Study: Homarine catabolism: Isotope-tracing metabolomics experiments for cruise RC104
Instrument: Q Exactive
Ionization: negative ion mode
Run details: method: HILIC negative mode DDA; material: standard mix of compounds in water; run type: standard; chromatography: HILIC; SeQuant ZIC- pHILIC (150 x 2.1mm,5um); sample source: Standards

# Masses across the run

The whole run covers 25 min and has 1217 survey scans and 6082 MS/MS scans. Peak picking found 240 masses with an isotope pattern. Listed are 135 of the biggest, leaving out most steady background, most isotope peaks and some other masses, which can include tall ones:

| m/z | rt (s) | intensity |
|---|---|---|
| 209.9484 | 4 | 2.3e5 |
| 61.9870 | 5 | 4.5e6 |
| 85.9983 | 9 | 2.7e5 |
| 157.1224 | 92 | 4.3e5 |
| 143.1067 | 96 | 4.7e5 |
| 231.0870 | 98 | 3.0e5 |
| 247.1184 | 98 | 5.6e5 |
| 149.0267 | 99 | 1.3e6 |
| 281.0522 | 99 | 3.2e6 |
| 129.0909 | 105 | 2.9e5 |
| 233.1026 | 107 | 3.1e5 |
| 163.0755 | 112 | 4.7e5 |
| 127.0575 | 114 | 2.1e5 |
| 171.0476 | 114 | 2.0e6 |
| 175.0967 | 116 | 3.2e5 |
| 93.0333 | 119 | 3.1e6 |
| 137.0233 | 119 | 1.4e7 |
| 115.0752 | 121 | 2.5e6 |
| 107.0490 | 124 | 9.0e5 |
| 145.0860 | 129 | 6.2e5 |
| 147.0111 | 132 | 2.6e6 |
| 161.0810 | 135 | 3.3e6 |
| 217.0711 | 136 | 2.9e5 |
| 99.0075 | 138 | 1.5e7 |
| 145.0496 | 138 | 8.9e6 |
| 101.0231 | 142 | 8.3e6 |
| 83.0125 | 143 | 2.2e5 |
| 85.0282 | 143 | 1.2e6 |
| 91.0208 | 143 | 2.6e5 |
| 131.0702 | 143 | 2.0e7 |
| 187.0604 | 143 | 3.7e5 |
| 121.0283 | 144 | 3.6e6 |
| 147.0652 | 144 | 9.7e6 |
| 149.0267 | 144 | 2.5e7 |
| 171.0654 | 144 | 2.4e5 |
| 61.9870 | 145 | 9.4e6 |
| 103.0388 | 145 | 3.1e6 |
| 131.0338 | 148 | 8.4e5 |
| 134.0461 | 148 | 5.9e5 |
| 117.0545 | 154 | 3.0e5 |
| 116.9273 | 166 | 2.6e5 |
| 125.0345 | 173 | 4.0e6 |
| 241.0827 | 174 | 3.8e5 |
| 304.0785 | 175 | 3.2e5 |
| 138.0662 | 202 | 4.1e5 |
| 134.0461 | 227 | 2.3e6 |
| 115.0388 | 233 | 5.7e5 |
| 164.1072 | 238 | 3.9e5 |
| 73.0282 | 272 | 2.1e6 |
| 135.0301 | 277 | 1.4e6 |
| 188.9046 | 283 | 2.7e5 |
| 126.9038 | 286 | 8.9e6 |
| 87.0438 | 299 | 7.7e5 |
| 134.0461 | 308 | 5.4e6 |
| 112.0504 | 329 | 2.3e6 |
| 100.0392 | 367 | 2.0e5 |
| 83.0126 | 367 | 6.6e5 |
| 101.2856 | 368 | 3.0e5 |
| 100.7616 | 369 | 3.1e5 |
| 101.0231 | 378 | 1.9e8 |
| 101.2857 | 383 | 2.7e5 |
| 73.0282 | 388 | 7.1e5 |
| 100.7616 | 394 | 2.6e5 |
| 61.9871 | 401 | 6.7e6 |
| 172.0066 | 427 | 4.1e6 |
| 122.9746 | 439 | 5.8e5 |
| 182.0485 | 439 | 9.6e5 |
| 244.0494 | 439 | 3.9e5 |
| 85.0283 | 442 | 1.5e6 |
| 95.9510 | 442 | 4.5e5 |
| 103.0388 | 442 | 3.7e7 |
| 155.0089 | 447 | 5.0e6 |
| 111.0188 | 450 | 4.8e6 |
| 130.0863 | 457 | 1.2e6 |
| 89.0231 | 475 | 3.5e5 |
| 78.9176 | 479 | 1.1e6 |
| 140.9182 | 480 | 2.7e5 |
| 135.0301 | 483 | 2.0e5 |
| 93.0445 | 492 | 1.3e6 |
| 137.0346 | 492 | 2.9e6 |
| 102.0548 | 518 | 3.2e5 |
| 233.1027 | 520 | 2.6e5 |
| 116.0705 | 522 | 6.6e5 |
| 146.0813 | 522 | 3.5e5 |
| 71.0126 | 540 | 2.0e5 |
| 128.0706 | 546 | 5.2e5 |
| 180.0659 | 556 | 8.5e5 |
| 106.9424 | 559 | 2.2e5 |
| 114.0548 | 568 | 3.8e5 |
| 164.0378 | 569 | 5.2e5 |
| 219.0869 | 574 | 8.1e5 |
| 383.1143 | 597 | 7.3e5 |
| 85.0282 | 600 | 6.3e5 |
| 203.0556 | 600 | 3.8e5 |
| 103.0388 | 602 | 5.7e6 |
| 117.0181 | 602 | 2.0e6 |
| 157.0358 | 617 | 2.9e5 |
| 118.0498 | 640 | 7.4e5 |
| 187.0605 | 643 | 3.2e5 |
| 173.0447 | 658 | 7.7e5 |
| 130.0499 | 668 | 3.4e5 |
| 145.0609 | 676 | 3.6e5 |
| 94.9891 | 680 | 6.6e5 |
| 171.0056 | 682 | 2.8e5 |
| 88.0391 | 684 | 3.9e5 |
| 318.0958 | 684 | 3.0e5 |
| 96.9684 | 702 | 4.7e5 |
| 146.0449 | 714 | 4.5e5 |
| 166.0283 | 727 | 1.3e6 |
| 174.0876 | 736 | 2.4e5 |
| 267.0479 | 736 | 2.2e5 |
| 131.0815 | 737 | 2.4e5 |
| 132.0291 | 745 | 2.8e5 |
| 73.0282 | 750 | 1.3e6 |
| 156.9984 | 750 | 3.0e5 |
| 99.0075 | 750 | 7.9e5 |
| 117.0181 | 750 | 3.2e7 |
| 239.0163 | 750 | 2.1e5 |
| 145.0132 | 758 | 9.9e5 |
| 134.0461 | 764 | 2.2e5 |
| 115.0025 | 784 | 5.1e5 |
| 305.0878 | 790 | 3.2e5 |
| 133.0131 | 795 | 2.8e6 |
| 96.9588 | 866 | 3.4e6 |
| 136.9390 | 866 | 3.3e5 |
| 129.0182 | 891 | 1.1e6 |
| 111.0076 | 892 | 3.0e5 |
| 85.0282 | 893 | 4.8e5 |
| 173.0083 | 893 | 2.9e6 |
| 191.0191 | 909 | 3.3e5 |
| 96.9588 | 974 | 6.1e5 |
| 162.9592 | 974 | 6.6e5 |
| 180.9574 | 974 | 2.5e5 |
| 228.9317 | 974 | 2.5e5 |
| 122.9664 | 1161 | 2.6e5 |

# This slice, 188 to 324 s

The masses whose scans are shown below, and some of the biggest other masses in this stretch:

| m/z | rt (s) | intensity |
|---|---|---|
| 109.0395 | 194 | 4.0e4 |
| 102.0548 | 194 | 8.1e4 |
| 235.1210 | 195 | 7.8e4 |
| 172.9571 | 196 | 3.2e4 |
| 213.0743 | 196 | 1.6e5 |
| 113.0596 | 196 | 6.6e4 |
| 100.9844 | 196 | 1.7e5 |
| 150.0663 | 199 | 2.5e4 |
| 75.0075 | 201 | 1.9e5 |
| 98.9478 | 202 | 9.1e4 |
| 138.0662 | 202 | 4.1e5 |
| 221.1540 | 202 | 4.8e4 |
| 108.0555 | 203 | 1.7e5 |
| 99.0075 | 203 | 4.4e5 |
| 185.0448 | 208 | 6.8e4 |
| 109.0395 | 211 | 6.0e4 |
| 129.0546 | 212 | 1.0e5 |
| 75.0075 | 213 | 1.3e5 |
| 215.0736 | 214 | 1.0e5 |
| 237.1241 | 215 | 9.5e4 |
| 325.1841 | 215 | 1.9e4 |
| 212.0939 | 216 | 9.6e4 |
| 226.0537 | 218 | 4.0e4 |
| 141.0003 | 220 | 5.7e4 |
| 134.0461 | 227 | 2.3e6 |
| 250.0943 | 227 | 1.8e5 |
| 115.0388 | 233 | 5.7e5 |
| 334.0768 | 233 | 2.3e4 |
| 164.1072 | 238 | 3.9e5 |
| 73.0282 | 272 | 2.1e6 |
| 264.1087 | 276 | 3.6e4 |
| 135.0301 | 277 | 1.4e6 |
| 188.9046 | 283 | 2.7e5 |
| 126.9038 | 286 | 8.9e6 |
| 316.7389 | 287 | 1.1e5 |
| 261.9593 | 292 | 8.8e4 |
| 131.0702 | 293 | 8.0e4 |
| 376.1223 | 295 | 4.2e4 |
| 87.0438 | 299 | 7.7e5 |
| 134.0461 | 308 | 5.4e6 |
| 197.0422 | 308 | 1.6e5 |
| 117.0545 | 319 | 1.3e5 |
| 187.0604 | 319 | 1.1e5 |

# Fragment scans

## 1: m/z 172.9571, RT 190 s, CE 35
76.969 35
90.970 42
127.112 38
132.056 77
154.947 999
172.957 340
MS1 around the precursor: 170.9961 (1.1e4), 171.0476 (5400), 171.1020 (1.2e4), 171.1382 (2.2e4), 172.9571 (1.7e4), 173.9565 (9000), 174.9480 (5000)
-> Tentative formulas, best first: C5H2ClN2OS-, score 0.29. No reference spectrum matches.

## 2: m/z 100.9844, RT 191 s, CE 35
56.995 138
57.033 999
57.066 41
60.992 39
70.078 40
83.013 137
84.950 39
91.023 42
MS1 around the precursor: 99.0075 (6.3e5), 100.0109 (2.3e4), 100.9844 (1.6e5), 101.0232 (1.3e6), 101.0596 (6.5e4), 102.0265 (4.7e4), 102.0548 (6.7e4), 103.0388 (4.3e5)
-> No confident formula. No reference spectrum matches. The spectrum may be mixed.

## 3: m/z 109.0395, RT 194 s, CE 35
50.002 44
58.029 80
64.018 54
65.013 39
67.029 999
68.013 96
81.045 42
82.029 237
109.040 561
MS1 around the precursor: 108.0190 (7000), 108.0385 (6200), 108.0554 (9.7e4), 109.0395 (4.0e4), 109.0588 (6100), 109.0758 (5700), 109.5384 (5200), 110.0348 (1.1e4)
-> Precursor loses HCN to 82.029, C2H2O to 67.029. Low-mass fragments fit 68.013 C3H2NO-, 67.029 C3H3N2-. No confident formula. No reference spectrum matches.

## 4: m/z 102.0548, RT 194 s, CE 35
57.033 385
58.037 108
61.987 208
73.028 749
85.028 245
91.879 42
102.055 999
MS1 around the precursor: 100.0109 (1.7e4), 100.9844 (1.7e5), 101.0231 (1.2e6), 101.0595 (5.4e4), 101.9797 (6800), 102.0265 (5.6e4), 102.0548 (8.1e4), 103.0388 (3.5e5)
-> The ion is C4H8NO2-. (p = 0.92).
Annotated peaks:
102.055: C4H8NO2- (precursor)
85.028: C4H5O2- loss of NH3
73.028: C3H5O2- loss of CH3N
57.033: C3H5O- loss of CH3NO

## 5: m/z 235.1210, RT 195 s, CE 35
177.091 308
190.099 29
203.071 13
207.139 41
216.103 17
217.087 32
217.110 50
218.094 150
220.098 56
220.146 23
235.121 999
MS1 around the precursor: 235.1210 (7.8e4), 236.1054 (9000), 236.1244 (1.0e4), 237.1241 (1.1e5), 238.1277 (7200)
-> Tentative formulas, best first: C10H20ClN2O2-, score 0.22. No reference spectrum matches.

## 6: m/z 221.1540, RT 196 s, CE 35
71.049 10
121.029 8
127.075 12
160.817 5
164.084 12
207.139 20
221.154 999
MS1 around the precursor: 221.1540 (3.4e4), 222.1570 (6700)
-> Likely formula C14H22O2 ([M-H]-, ion C14H21O2-). This scan alone may not settle the call. (p = 0.81).
Candidates for C14H22O2 [M-H]-, with the chance of each:
2,5-Di-tert-butylhydroquinone, CC(C)(C)c1cc(O)c(C(C)(C)C)cc1O 0.35
2,6-Di-tert-butylhydroquinone, CC(C)(C)c1cc(O)cc(C(C)(C)C)c1O 0.04
something else 0.61
Annotated peaks:
221.154: C14H21O2- (precursor)
207.139: C13H19O2- loss of CH2
127.075: C7H11O2- loss of C7H10
121.029: C7H5O2- loss of C7H16
71.049: C4H7O- loss of C10H14O

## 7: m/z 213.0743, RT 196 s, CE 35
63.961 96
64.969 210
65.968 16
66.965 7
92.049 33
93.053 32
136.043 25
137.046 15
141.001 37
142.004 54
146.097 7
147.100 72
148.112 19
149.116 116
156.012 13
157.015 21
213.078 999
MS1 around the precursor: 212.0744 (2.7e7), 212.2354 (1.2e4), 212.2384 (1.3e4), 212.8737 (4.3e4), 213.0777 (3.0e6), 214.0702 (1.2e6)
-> No confident formula. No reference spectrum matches. The spectrum may be mixed.

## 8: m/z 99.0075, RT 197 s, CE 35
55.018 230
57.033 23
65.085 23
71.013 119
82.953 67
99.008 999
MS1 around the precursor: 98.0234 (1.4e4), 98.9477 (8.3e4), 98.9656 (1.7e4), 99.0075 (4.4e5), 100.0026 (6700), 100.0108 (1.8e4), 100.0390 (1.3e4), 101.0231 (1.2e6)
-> Likely formula C4H4O3 ([M-H]-, ion C4H3O3-). (p = 0.87).
Candidates for C4H4O3 [M-H]-, with the chance of each:
Succinic anhydride, O=C1CCC(=O)O1 0.30
3-acetyloxiran-2-one, CC(=O)C1OC1=O 0.03
something else 0.67
Annotated peaks:
99.008: C4H3O3- (precursor)
71.013: C3H3O2- loss of CO
55.018: C3H3O- loss of CO2

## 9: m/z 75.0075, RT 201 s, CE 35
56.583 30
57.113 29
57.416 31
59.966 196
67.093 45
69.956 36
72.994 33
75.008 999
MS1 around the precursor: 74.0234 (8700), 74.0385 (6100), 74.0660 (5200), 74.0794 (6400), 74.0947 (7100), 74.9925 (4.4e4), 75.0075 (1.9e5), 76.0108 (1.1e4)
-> Reads as inorganic or metal-containing ion. (p = 0.65)

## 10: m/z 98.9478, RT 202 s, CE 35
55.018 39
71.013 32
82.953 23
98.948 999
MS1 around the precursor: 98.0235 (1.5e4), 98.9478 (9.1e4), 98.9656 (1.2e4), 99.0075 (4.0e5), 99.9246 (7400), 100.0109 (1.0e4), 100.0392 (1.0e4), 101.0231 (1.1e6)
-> Reads as inorganic or metal-containing ion. This scan alone may not settle the call. (p = 0.77) The spectrum may be mixed.

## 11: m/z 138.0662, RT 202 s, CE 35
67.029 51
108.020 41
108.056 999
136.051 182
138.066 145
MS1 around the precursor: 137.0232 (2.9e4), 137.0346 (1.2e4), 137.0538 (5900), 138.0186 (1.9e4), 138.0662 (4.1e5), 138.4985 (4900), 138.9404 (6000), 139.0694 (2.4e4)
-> Likely formula C6H9N3O ([M-H]-, ion C6H8N3O-). (p = 0.90).
Candidates for C6H9N3O [M-H]-, with the chance of each:
4-Amino-5-hydroxymethyl-2-methylpyrimidine, Cc1ncc(CO)c(=N)[nH]1 0.30
something else 0.70
Annotated peaks:
138.066: C6H8N3O- (precursor)
108.056: C5H6N3- loss of CH2O
108.020: C4H2N3O- loss of C2H6
67.029: C3H3N2- loss of C3H5NO

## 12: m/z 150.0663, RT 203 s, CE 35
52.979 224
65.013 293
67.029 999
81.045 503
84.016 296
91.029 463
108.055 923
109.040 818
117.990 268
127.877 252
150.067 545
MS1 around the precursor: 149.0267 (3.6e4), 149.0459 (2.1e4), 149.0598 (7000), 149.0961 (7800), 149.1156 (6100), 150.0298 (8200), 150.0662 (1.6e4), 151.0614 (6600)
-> Precursor loses C2H2O to 108.055. Tentative formulas, best first: C7H8N3O-, score 0.74. The first would be C7H9N3O as [M-H]-. Assuming C7H8N3O-: fragment formulas: 109.040 C5H5N2O-, 108.055 C5H6N3-, 91.029 C5H3N2-, 81.045 C4H5N2-, 67.029 C3H3N2-, 65.013 C3HN2-. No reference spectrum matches.

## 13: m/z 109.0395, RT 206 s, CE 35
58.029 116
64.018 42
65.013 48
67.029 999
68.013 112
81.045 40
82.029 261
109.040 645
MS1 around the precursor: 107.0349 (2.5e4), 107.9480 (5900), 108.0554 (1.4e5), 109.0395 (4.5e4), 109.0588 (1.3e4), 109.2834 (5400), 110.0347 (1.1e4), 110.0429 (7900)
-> Precursor loses HCN to 82.029, C2H2O to 67.029. Low-mass fragments fit 68.013 C3H2NO-, 67.029 C3H3N2-. No confident formula. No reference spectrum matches.

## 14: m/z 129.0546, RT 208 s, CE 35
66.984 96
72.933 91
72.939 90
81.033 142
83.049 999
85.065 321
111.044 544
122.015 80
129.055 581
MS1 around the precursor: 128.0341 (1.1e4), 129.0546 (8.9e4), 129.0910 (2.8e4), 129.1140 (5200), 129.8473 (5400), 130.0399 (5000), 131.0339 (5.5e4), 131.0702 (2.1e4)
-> The ion is C6H9O3-. (p = 0.91).
Annotated peaks:
129.055: C6H9O3- (precursor)
111.044: C6H7O2- loss of H2O
85.065: C5H9O- loss of CO2
83.049: C5H7O- loss of CH2O2
81.033: C5H5O- loss of CH4O2

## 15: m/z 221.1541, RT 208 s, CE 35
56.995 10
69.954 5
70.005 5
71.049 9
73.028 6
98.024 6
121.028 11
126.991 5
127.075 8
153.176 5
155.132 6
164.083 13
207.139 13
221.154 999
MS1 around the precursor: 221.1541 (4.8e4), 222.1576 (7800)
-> Best ion formula, uncertain: C14H21O2-. Possibly formed in the source. (p = 0.61).
Annotated peaks:
221.154: C14H21O2- (precursor)
207.139: C13H19O2- loss of CH2
127.075: C7H11O2- loss of C7H10
121.028: C7H5O2- loss of C7H16
73.028: C3H5O2- loss of C11H16
71.049: C4H7O- loss of C10H14O

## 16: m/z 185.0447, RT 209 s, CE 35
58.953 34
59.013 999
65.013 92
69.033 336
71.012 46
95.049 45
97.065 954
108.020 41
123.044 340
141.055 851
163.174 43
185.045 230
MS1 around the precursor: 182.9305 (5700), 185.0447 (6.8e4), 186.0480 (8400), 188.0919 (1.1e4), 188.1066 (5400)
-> Likely formula C8H10O5 ([M-H]-, ion C8H9O5-). (p = 0.84).
Annotated peaks:
185.045: C8H9O5- (precursor)
141.055: C7H9O3- loss of CO2
123.044: C7H7O2- loss of CH2O3
97.065: C6H9O- loss of C2O4
95.049: C6H7O- loss of C2H2O4
71.012: C3H3O2- loss of C5H6O3
69.033: C4H5O- loss of C4H4O4
59.013: C2H3O2- loss of C6H6O3

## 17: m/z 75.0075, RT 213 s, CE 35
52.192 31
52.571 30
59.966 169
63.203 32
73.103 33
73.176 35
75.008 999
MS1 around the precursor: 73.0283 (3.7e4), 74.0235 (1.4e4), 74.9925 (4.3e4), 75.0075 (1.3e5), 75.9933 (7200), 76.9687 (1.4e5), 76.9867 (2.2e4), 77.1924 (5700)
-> Reads as inorganic or metal-containing ion. This scan alone may not settle the call. (p = 0.78)

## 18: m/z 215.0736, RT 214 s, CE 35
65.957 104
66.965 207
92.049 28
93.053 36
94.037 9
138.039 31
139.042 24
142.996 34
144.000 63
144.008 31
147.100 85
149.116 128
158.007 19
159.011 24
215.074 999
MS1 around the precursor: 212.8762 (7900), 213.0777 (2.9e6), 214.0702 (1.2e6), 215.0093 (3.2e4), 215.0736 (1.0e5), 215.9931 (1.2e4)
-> Precursor loses C4H8 to 159.011. No confident formula. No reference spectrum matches.

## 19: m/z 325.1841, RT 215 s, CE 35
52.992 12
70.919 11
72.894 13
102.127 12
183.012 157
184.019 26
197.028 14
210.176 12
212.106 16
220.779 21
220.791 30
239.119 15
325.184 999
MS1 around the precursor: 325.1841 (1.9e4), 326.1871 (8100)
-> Tentatively Dodecylbenzenesulfonic acid, CCCCCCCCCCCCc1ccc(S(=O)(=O)O)cc1 or a related isomer (C18H30O3S, [M-H]-). (p = 0.57). Likely class: Benzene and substituted derivatives.
Candidates for C18H30O3S [M-H]-, with the chance of each:
Dodecylbenzenesulfonic acid, CCCCCCCCCCCCc1ccc(S(=O)(=O)O)cc1 0.33
4-dodecan-3-ylbenzenesulfonic acid, CCCCCCCCCC(CC)c1ccc(S(=O)(=O)O)cc1 0.05
something else 0.62
Annotated peaks:
325.184: C18H29O3S- (precursor)
183.012: C8H7O3S- loss of C10H22

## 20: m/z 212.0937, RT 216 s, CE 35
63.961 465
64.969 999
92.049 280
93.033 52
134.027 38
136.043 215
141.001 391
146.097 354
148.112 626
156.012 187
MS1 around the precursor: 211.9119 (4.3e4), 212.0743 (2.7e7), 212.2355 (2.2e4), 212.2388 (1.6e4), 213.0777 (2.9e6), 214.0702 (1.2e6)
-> Low-mass fragments fit 148.112 C10H14N-, 146.097 C10H12N-. No confident formula. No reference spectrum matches. The spectrum may be mixed.

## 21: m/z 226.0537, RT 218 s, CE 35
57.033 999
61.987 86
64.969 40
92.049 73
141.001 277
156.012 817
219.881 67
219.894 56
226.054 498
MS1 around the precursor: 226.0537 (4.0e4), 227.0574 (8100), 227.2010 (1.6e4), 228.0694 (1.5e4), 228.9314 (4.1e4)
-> Tentatively N-(3-oxobutyl)benzenesulfonamide, CC(=O)CCNS(=O)(=O)c1ccccc1 (C10H13NO3S, [M-H]-). (p = 0.53). Likely class: Benzene and substituted derivatives.
Candidates for C10H13NO3S [M-H]-, with the chance of each:
N-(3-oxobutyl)benzenesulfonamide, CC(=O)CCNS(=O)(=O)c1ccccc1 0.53
CC(C=O)CNS(=O)(=O)c1ccccc1 (in silico) 0.03
something else 0.44
Annotated peaks:
226.054: C10H12NO3S- (precursor)
156.012: C6H6NO2S- loss of C4H6O
141.001: C6H5O2S- loss of C4H7NO
92.049: C6H6N- loss of C4H6O3S
64.969: HO2S- loss of C10H11NO
57.033: C3H5O- loss of C7H7NO2S

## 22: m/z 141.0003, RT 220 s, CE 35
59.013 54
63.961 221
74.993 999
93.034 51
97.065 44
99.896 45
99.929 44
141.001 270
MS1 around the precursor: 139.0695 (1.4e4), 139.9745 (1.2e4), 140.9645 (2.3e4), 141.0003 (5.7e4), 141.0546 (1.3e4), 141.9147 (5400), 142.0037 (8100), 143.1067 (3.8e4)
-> Reads as inorganic or metal-containing ion. This scan alone may not settle the call. (p = 0.78)

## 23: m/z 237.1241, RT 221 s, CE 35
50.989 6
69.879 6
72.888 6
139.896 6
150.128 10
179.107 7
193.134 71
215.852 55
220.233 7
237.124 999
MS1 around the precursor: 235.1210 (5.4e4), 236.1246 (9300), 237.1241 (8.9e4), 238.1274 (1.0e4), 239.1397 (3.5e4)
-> The ion is C12H17N2O3-. This scan alone may not settle the call. (p = 0.97).
Annotated peaks:
237.124: C12H17N2O3- (precursor)
193.134: C11H17N2O- loss of CO2
179.107: C11H15O2- loss of CH2N2O
150.128: C10H16N- loss of C2HNO3

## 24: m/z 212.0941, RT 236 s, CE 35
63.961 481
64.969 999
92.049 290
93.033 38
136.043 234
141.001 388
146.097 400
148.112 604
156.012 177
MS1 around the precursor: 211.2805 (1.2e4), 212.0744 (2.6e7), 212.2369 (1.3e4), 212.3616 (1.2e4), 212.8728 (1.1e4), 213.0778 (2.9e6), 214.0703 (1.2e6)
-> Low-mass fragments fit 148.112 C10H14N-, 146.097 C10H12N-. No confident formula. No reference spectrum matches. The spectrum may be mixed.

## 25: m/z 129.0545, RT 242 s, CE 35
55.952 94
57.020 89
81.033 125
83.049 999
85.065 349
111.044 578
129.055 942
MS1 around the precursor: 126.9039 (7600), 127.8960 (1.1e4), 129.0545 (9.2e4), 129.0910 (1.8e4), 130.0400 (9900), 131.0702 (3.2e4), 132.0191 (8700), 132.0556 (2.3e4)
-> The ion is C6H9O3-. (p = 0.91).
Annotated peaks:
129.055: C6H9O3- (precursor)
111.044: C6H7O2- loss of H2O
85.065: C5H9O- loss of CO2
83.049: C5H7O- loss of CH2O2
81.033: C5H5O- loss of CH4O2

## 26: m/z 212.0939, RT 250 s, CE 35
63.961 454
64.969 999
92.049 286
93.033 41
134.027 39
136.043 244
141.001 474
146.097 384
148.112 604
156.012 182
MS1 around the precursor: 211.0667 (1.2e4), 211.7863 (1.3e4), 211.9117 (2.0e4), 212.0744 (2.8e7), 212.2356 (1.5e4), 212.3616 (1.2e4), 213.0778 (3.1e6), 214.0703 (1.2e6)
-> Low-mass fragments fit 148.112 C10H14N-, 146.097 C10H12N-. No confident formula. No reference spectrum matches. The spectrum may be mixed.

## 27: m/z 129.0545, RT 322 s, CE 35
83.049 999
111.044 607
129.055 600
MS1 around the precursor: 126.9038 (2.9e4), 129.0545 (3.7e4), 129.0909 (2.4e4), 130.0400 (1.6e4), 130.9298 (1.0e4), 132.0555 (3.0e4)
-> Best ion formula, uncertain: C6H9O3-. This scan alone may not settle the call. (p = 0.86).
Annotated peaks:
129.055: C6H9O3- (precursor)
111.044: C6H7O2- loss of H2O
83.049: C5H7O- loss of CH2O2

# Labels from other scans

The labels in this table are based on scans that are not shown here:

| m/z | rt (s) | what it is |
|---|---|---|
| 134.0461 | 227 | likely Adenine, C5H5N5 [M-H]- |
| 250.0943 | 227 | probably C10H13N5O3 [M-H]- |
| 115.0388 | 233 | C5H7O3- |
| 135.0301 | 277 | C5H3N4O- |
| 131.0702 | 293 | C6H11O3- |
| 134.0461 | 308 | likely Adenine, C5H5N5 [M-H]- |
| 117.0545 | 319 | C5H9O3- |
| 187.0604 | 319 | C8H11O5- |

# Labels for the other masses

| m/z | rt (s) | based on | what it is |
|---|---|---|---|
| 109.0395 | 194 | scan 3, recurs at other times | unknown (perhaps background, or a peak's tail) |
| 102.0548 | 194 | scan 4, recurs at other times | C4H8NO2- (perhaps background, or a peak's tail) |
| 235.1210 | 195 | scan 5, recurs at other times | unknown (perhaps background, or a peak's tail) |
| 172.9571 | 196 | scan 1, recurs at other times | unknown (perhaps background, or a peak's tail) |
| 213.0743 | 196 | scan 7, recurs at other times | unknown (perhaps background, or a peak's tail) |
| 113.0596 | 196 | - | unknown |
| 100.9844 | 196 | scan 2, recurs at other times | unknown (perhaps background, or a peak's tail) |
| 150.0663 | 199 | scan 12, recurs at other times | unknown (perhaps background, or a peak's tail) |
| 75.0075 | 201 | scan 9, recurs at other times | probably an inorganic or metal-containing ion (perhaps background, or a peak's tail) |
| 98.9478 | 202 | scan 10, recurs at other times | probably an inorganic or metal-containing ion (perhaps background, or a peak's tail) |
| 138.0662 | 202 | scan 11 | probably C6H9N3O [M-H]- |
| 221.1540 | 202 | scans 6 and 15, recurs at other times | probably C14H22O2 [M-H]- (perhaps background, or a peak's tail) |
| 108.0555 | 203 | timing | probably an in-source fragment of the molecule that gives 138.0662 (C6H9N3O) |
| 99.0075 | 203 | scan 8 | probably C4H4O3 [M-H]- |
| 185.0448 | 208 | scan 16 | probably C8H10O5 [M-H]- |
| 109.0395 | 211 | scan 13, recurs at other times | unknown (perhaps background, or a peak's tail) |
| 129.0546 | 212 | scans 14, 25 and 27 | C6H9O3- |
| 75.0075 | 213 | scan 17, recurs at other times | probably an inorganic or metal-containing ion (perhaps background, or a peak's tail) |
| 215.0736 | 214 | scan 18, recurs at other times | unknown (perhaps background, or a peak's tail) |
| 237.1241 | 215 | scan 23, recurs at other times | probably C12H17N2O3- (perhaps background, or a peak's tail) |
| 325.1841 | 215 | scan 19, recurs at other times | tentatively Dodecylbenzenesulfonic acid or an isomer, C18H30O3S [M-H]-, usually a lab contaminant (perhaps background, or a peak's tail) |
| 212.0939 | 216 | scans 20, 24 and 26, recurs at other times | unknown (perhaps background, or a peak's tail) |
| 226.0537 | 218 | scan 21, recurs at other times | tentatively N-(3-oxobutyl)benzenesulfonamide, C10H13NO3S [M-H]- (perhaps background, or a peak's tail) |
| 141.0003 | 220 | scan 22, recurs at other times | probably an inorganic or metal-containing ion (perhaps background, or a peak's tail) |
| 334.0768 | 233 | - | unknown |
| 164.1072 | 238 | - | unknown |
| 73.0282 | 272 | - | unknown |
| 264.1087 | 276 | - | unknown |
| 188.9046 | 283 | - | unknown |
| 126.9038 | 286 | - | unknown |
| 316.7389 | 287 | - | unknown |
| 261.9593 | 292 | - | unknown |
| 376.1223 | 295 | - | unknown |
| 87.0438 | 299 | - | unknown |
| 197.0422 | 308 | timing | probably [M+NO3]- of the molecule that gives 134.0461 (likely Adenine) |

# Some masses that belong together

- At 202 s, 2 masses probably come from one molecule, C6H9N3O: 138.0662 [M-H]- and 108.0555 fragment.
- At 308 s, 2 masses probably come from one molecule, likely Adenine (C5H5N5): 134.0461 [M-H]- and 197.0422 [M+NO3]-.